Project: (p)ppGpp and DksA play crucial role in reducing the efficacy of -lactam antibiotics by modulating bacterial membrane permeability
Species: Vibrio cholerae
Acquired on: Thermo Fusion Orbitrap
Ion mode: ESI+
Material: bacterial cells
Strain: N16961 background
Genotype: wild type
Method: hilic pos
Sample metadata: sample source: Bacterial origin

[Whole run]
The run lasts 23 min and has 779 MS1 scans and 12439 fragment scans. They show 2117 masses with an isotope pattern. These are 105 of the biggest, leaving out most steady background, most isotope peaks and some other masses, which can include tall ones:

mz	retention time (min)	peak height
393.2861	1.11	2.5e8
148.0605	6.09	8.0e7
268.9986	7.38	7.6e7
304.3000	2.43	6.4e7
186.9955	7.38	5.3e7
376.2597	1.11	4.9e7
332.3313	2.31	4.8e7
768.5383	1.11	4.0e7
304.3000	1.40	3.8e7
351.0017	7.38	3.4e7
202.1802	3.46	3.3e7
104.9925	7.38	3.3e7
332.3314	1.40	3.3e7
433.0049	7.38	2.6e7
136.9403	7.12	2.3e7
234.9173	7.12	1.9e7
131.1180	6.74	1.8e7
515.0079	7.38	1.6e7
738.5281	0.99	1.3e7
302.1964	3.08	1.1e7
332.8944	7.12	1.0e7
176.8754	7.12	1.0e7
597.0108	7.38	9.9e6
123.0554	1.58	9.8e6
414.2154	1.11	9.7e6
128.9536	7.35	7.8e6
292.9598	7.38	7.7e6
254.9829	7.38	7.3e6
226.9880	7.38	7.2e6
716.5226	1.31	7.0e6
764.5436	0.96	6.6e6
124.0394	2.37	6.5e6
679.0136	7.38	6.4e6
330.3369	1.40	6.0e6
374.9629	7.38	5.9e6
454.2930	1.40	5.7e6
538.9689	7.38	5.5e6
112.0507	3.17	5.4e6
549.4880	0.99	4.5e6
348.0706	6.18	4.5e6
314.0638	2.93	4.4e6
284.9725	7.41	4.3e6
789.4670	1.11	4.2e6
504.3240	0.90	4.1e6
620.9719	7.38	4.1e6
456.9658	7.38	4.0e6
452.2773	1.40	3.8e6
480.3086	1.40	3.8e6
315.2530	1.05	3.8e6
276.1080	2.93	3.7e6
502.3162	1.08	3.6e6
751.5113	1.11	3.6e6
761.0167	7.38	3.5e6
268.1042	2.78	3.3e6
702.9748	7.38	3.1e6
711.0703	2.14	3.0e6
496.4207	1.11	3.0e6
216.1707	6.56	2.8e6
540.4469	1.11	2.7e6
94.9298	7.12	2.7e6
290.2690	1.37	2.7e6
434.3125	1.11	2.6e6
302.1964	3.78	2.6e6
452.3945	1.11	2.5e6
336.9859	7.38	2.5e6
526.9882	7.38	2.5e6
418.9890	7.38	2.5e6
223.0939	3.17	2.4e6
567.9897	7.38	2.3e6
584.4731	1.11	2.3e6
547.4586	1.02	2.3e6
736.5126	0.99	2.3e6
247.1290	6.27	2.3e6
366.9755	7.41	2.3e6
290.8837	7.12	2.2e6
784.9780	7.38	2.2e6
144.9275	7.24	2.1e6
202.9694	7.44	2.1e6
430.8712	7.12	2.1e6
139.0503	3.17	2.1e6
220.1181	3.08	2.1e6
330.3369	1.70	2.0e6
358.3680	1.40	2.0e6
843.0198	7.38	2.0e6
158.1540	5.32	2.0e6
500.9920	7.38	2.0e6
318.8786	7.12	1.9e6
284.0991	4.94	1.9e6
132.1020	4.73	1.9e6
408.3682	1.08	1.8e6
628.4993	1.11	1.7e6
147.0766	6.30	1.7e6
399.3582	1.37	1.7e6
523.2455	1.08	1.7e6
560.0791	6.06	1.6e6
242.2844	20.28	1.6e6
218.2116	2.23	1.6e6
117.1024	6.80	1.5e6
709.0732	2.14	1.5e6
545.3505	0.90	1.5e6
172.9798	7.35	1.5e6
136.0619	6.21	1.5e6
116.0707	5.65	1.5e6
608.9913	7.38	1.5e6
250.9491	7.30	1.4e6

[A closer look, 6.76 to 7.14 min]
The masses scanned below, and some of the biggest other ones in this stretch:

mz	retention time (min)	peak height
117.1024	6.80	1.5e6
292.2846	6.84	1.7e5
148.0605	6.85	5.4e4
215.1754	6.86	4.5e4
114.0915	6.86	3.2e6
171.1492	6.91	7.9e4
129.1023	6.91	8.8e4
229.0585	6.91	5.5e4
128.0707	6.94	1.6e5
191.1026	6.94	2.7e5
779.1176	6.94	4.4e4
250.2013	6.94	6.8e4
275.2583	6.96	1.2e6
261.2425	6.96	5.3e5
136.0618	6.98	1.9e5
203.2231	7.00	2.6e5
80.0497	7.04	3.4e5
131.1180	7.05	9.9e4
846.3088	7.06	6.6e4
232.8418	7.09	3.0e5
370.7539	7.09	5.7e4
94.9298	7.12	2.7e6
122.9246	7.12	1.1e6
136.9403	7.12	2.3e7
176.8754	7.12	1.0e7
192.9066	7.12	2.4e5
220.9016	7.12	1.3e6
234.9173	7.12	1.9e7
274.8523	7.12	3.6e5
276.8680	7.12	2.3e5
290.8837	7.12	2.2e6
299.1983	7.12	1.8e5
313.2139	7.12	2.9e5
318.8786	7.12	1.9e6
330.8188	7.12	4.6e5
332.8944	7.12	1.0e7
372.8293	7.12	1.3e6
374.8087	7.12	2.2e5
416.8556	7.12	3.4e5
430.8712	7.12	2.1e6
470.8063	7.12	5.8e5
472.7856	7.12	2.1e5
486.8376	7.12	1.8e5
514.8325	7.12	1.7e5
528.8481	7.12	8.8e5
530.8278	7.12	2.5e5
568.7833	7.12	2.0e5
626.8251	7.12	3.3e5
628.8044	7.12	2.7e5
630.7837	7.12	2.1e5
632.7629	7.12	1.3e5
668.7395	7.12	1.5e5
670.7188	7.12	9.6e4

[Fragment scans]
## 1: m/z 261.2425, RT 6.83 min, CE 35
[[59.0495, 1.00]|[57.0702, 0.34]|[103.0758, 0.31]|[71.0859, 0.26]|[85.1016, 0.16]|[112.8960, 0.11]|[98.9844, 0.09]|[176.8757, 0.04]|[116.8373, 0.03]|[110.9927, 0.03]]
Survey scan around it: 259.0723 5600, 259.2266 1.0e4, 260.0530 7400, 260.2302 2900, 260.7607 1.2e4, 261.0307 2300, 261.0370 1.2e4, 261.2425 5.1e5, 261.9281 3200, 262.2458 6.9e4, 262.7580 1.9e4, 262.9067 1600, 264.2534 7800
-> Ion C15H33O3+, likely [M+H]+ of C15H32O3; structure open.
Candidates for C15H32O3 [M+H]+, with the chance of each:
  1-[2-(2-methoxyethoxy)ethoxy]decane, CCCCCCCCCCOCCOCCOC (45%)
  other (55%)
Assigned peaks:
  57.0702: C4H9+
  59.0495: C3H7O+
  71.0859: C5H11+
  85.1016: C6H13+
  103.0758: C5H11O2+

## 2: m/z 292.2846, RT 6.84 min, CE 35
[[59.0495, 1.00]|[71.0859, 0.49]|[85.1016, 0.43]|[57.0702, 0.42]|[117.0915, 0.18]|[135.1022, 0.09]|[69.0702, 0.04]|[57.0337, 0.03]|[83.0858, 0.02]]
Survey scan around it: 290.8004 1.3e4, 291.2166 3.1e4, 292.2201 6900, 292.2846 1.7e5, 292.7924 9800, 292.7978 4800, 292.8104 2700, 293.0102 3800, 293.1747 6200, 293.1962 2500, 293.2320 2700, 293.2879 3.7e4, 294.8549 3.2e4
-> Ion C16H38NO3+, likely [M+NH4]+ of C16H34O3; structure open.
Assigned peaks:
  57.0702: C4H9+
  59.0495: C3H7O+
  69.0702: C5H9+
  71.0859: C5H11+
  85.1016: C6H13+
  117.0915: C6H13O2+
  135.1022: C6H15O3+

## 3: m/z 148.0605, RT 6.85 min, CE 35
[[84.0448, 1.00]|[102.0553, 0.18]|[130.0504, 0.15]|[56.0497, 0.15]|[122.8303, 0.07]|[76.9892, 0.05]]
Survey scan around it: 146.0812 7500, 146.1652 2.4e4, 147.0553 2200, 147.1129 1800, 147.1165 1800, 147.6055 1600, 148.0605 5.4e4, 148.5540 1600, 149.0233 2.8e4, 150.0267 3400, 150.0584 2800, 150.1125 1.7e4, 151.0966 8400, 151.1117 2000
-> C5H9NO4, seen as [M+H]+; assigned to glutamic acid, NC(CCC(=O)O)C(=O)O. Class: Carboxylic acids and derivatives.
Candidates for C5H9NO4 [M+H]+, with the chance of each:
  glutamic acid, NC(CCC(=O)O)C(=O)O (92%)
  other (8%)
Assigned peaks:
  56.0497: C3H6N+ loss of C2H4O4
  84.0448: C4H6NO+ loss of CH2O2 + H2O
  102.0553: C4H8NO2+ loss of CH2O2
  130.0504: C5H8NO3+ loss of H2O

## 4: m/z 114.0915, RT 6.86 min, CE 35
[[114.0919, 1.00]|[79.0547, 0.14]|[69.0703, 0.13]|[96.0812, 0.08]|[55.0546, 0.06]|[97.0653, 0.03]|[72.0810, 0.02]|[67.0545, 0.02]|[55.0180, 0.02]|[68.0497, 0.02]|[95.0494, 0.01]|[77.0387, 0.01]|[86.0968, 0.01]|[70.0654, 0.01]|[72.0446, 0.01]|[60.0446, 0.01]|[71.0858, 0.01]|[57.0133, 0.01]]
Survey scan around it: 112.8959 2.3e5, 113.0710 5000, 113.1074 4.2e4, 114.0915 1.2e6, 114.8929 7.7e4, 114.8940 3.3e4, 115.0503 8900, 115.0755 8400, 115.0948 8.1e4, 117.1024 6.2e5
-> The ion is C6H12NO+.
Assigned peaks:
  55.0180: C3H3O+ loss of C3H9N
  55.0546: C4H7+ loss of C2H5NO
  60.0446: C2H6NO+ loss of C4H6
  67.0545: C5H7+ loss of CH5NO
  68.0497: C4H6N+ loss of C2H6O
  69.0703: C5H9+ loss of CH3NO
  70.0654: C4H8N+ loss of C2H4O
  72.0446: C3H6NO+ loss of C3H6
  72.0810: C4H10N+ loss of C2H2O
  79.0547: C6H7+ loss of H2O + NH3
  86.0968: C5H12N+ loss of CO
  96.0812: C6H10N+ loss of H2O
  97.0653: C6H9O+ loss of NH3
  114.0919: precursor

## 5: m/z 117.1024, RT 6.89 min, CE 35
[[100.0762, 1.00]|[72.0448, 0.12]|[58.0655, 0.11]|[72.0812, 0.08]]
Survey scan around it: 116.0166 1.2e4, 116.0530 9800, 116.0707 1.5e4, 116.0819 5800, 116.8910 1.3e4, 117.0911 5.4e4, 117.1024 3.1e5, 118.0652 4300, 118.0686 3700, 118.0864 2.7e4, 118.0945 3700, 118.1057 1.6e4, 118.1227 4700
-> Ion C5H13N2O+, likely [M+H]+ of C5H12N2O; structure open. Class: Carboxylic acids and derivatives.
Candidates for C5H12N2O [M+H]+, with the chance of each:
  N-monoacetylalkane-alpha,omega-diamine, CC(=O)NCCCN (36%)
  N-(3-aminopropyl)-N-methylformamide, CN(C=O)CCCN (7%)
  other (57%)
Assigned peaks:
  58.0655: C3H8N+ loss of C2H5NO
  72.0448: C3H6NO+ loss of C2H7N
  72.0812: C4H10N+ loss of CH3NO
  100.0762: C5H10NO+ loss of NH3

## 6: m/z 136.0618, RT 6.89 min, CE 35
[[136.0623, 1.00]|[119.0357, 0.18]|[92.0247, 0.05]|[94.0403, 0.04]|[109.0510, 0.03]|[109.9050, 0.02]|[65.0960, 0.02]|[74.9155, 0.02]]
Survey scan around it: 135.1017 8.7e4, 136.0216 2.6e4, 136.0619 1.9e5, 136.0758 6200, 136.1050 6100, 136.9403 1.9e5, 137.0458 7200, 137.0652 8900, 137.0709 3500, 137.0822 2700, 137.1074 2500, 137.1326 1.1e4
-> The ion is C5H6N5+.
Assigned peaks:
  92.0247: C4H2N3+ loss of CH4N2
  94.0403: C4H4N3+ loss of CH2N2
  109.0510: C4H5N4+ loss of HCN
  119.0357: C5H3N4+ loss of NH3
  136.0623: precursor

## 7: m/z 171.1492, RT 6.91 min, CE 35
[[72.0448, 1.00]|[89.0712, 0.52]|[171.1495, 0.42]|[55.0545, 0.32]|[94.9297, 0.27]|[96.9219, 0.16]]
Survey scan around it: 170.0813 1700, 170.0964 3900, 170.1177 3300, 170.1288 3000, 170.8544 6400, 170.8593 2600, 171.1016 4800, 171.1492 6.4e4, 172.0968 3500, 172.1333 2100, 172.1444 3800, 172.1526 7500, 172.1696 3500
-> Ion C9H19N2O+, likely [M+H]+ of C9H18N2O; structure open.
Candidates for C9H18N2O [M+H]+, with the chance of each:
  3-Cyclohexyl-1,1-dimethylurea, CN(C)C(=O)NC1CCCCC1 (23%)
  N,N,4,4,6-pentamethyl-5,6-dihydro-1,3-oxazin-2-amine, CC1CC(C)(C)N=C(N(C)C)O1 (4%)
  other (73%)
Assigned peaks:
  55.0545: C4H7+
  72.0448: C3H6NO+ loss of C6H13N
  89.0712: C3H9N2O+ loss of C6H10
  171.1495: precursor

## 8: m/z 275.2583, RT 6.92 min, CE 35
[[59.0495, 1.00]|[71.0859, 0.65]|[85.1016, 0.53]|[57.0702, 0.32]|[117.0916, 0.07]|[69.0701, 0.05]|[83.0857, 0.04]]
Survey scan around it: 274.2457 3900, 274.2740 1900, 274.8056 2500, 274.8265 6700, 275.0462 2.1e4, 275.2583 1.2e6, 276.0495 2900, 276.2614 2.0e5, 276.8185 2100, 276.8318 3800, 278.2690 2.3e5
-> Ion C16H35O3+, likely [M+H]+ of C16H34O3; structure open.
Candidates for C16H34O3 [M+H]+, with the chance of each:
  1-(1-decoxypropan-2-yloxy)propan-2-ol, CCCCCCCCCCOCC(C)OCC(C)O (11%)
  CC(C)CCCC(C)CCOCC(C)OCC(C)O (in silico) (8%)
  other (81%)
Assigned peaks:
  57.0702: C4H9+
  59.0495: C3H7O+
  69.0701: C5H9+
  71.0859: C5H11+
  83.0857: C6H11+
  85.1016: C6H13+
  117.0916: C6H13O2+

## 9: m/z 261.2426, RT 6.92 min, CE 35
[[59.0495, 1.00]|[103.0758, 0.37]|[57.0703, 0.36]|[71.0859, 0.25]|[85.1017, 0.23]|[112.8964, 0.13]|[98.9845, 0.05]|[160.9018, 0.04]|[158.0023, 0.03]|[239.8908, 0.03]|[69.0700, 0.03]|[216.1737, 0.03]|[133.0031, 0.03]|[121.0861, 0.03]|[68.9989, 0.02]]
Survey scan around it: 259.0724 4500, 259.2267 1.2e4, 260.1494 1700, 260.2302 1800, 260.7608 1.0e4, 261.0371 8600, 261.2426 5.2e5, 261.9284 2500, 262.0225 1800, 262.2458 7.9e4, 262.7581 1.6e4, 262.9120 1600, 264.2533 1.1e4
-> Ion C15H33O3+, likely [M+H]+ of C15H32O3; structure open.
Candidates for C15H32O3 [M+H]+, with the chance of each:
  1-[2-(2-methoxyethoxy)ethoxy]decane, CCCCCCCCCCOCCOCCOC (45%)
  other (55%)
Assigned peaks:
  57.0703: C4H9+
  59.0495: C3H7O+
  71.0859: C5H11+
  85.1017: C6H13+
  103.0758: C5H11O2+

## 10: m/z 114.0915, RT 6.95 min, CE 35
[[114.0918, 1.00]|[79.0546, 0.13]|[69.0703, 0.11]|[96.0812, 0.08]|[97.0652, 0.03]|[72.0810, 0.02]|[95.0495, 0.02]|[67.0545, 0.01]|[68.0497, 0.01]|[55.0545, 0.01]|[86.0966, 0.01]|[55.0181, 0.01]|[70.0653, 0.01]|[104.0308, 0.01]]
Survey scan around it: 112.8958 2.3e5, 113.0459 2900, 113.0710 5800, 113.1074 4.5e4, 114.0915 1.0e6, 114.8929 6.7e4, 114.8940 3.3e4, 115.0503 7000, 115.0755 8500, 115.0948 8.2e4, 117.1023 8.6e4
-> The ion is C6H12NO+.
Assigned peaks:
  55.0181: C3H3O+ loss of C3H9N
  55.0545: C4H7+ loss of C2H5NO
  67.0545: C5H7+ loss of CH5NO
  68.0497: C4H6N+ loss of C2H6O
  69.0703: C5H9+ loss of CH3NO
  70.0653: C4H8N+ loss of C2H4O
  72.0810: C4H10N+ loss of C2H2O
  79.0546: C6H7+ loss of H2O + NH3
  86.0966: C5H12N+ loss of CO
  96.0812: C6H10N+ loss of H2O
  97.0652: C6H9O+ loss of NH3
  114.0918: precursor

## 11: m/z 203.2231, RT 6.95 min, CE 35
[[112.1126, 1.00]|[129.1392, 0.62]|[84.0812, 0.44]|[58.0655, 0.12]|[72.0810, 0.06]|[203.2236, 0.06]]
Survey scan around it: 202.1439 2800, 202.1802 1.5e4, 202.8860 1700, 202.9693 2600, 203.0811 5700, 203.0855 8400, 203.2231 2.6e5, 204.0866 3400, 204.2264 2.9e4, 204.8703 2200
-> [M+H]+, C10H26N4, NCCCNCCCCNCCCN, Spermine [level 2].
Assigned peaks:
  58.0655: C3H8N+
  72.0810: C4H10N+
  84.0812: C5H10N+
  129.1392: C7H17N2+ loss of C3H10N2
  203.2236: precursor

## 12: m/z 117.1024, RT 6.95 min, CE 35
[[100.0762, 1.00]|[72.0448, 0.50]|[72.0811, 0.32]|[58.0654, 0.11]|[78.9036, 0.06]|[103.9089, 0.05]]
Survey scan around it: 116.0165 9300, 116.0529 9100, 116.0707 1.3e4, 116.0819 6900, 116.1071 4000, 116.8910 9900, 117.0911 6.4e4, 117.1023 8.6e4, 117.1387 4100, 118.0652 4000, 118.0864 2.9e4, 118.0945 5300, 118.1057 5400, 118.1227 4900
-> Ion C5H13N2O+, likely [M+H]+ of C5H12N2O; structure open.
Candidates for C5H12N2O [M+H]+, with the chance of each:
  N-monoacetylalkane-alpha,omega-diamine, CC(=O)NCCCN (36%)
  N-(3-aminopropyl)-N-methylformamide, CN(C=O)CCCN (7%)
  other (57%)
Assigned peaks:
  58.0654: C3H8N+ loss of C2H5NO
  72.0448: C3H6NO+ loss of C2H7N
  72.0811: C4H10N+ loss of CH3NO
  100.0762: C5H10NO+ loss of NH3

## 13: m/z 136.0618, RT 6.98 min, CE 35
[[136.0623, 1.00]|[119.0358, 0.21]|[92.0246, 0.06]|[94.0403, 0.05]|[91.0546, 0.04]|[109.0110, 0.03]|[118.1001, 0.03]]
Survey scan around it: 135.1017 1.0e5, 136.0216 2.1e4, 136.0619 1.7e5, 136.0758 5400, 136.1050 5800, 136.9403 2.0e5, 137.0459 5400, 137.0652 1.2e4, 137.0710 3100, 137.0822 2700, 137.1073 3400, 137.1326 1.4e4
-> The ion is C5H6N5+.
Assigned peaks:
  92.0246: C4H2N3+ loss of CH4N2
  94.0403: C4H4N3+ loss of CH2N2
  119.0358: C5H3N4+ loss of NH3
  136.0623: precursor

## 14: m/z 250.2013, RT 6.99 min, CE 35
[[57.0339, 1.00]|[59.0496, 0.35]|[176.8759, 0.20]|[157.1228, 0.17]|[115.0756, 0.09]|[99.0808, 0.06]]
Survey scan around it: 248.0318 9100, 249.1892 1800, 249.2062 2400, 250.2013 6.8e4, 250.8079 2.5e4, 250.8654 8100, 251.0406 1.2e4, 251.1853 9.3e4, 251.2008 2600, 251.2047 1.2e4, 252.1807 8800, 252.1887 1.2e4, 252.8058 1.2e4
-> Tentative composition C12H28NO4+.
Assigned peaks:
  57.0339: C3H5O+
  59.0496: C3H7O+
  99.0808: C6H11O+
  115.0756: C6H11O2+
  157.1228: C9H17O2+

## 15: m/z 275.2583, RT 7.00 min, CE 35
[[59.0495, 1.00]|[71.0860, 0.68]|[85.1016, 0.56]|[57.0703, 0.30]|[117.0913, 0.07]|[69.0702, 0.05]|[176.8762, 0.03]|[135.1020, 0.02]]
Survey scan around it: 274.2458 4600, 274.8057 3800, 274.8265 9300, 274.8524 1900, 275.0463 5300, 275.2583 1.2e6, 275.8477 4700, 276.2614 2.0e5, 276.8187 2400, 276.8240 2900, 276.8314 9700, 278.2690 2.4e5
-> Ion C16H35O3+, likely [M+H]+ of C16H34O3; structure open.
Candidates for C16H34O3 [M+H]+, with the chance of each:
  1-(1-decoxypropan-2-yloxy)propan-2-ol, CCCCCCCCCCOCC(C)OCC(C)O (11%)
  CC(C)CCCC(C)CCOCC(C)OCC(C)O (in silico) (8%)
  other (81%)
Assigned peaks:
  57.0703: C4H9+
  59.0495: C3H7O+
  69.0702: C5H9+
  71.0860: C5H11+
  85.1016: C6H13+
  117.0913: C6H13O2+

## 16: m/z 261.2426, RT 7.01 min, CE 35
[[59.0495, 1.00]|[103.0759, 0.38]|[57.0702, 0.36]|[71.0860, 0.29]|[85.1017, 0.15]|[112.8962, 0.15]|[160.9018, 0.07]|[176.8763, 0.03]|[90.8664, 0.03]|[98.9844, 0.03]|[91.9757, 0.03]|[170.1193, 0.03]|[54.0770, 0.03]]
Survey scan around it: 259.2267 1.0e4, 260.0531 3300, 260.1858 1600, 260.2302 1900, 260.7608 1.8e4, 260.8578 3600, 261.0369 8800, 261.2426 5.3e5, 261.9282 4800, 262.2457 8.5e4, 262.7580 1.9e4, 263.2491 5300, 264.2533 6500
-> Ion C15H33O3+, likely [M+H]+ of C15H32O3; structure open. Class: Organooxygen compounds.
Candidates for C15H32O3 [M+H]+, with the chance of each:
  1-[2-(2-methoxyethoxy)ethoxy]decane, CCCCCCCCCCOCCOCCOC (45%)
  other (55%)
Assigned peaks:
  57.0702: C4H9+
  59.0495: C3H7O+
  71.0860: C5H11+
  85.1017: C6H13+
  103.0759: C5H11O2+

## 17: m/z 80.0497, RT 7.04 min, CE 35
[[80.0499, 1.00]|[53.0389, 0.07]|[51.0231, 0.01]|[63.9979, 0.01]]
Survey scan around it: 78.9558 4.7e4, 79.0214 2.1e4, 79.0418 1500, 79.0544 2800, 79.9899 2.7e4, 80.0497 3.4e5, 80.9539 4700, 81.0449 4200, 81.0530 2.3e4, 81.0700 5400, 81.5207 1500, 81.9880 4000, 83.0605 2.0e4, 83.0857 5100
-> The ion is C5H6N+.
Assigned peaks:
  51.0231: C4H3+ loss of CH3N
  53.0389: C4H5+ loss of HCN
  80.0499: precursor

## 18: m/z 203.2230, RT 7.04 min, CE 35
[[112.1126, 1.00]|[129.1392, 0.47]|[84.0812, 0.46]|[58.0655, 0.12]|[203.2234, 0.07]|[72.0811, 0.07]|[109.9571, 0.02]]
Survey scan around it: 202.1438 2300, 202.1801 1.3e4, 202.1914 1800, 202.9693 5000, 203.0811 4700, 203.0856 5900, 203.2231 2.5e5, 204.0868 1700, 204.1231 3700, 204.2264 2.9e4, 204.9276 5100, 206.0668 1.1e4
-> C10H26N4, seen as [M+H]+. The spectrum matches Spermine, NCCCNCCCCNCCCN (MSI level 2).
Assigned peaks:
  58.0655: C3H8N+
  72.0811: C4H10N+
  84.0812: C5H10N+
  129.1392: C7H17N2+ loss of C3H10N2
  203.2234: precursor

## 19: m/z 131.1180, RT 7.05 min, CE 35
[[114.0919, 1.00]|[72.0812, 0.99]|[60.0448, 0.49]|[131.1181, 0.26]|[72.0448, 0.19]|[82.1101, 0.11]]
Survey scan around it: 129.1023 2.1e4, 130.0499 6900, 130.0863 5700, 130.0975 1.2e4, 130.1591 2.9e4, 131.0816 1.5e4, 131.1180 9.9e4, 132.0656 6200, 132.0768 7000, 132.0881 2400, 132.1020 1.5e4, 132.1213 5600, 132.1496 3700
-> Ion C6H15N2O+, likely [M+H]+ of C6H14N2O; structure open.
Assigned peaks:
  60.0448: C2H6NO+ loss of C4H9N
  72.0448: C3H6NO+ loss of C3H9N
  72.0812: C4H10N+ loss of C2H5NO
  114.0919: C6H12NO+ loss of NH3
  131.1181: precursor

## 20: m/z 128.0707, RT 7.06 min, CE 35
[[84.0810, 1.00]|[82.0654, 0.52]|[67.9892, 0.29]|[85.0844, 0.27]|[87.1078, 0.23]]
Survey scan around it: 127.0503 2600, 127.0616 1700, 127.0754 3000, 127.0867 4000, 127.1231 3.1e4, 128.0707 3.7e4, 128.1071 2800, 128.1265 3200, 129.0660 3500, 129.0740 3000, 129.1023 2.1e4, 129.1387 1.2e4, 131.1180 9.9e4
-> The ion is C6H10NO2+. May be an in-source fragment.
Assigned peaks:
  67.9892: C3O2+•
  82.0654: C5H8N+ loss of CH2O2
  84.0810: C5H10N+ loss of CO2

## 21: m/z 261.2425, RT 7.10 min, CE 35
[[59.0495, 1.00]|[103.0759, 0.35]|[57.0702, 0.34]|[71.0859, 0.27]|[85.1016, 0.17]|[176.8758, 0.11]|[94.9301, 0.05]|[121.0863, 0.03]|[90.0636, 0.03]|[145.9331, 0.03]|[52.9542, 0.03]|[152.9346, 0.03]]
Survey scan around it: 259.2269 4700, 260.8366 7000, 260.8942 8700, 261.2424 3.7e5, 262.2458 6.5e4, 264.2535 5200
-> Ion C15H33O3+, likely [M+H]+ of C15H32O3; structure open. Class: Organooxygen compounds.
Candidates for C15H32O3 [M+H]+, with the chance of each:
  1-[2-(2-methoxyethoxy)ethoxy]decane, CCCCCCCCCCOCCOCCOC (45%)
  other (55%)
Assigned peaks:
  57.0702: C4H9+
  59.0495: C3H7O+
  71.0859: C5H11+
  85.1016: C6H13+
  103.0759: C5H11O2+

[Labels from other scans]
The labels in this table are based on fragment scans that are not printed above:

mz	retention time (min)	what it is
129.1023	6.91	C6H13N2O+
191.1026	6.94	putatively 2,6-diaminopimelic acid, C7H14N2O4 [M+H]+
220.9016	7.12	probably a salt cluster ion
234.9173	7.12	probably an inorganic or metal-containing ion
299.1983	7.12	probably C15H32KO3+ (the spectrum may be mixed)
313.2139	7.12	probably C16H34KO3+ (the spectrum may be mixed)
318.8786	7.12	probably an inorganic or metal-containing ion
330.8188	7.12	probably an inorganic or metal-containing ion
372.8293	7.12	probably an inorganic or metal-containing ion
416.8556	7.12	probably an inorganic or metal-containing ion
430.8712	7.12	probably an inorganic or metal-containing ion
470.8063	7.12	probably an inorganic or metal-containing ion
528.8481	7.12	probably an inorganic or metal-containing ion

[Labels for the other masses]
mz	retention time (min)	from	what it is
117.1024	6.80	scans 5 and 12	probably C5H12N2O [M+H]+
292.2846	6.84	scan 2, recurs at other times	probably C16H34O3 [M+NH4]+ (perhaps background, or a peak's tail)
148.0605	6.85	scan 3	glutamic acid, C5H9NO4 [M+H]+
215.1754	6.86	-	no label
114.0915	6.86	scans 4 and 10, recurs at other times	C6H12NO+ (perhaps background, or a peak's tail)
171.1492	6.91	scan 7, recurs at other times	probably C9H18N2O [M+H]+ (perhaps background, or a peak's tail)
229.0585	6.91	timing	probably [M+K]+ of the molecule that gives 191.1026 (putatively 2,6-diaminopimelic acid)
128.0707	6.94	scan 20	C6H10NO2+
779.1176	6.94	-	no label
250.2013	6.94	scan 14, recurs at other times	tentatively C12H28NO4+ (perhaps background, or a peak's tail)
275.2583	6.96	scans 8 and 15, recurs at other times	probably C16H34O3 [M+H]+ (perhaps background, or a peak's tail)
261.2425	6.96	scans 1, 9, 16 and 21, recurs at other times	probably C15H32O3 [M+H]+ (perhaps background, or a peak's tail)
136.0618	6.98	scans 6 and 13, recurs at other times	C5H6N5+ (perhaps background, or a peak's tail)
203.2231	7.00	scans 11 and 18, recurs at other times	putatively Spermine, C10H26N4 [M+H]+ (perhaps background, or a peak's tail)
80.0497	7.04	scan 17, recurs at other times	C5H6N+ (perhaps background, or a peak's tail)
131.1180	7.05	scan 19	probably C6H14N2O [M+H]+
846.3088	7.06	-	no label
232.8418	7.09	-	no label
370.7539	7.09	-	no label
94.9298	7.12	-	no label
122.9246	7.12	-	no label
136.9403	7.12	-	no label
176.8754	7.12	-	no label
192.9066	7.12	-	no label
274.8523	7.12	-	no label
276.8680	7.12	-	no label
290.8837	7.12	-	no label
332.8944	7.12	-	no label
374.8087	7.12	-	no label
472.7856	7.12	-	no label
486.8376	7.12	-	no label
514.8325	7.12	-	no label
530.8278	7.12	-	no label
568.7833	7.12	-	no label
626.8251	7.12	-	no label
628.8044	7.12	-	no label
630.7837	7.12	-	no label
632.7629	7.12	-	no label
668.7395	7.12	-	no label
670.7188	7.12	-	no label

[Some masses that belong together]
- At 6.94 min, 2 masses probably come from one molecule, putatively 2,6-diaminopimelic acid (C7H14N2O4): 191.1026 [M+H]+ and 229.0585 [M+K]+.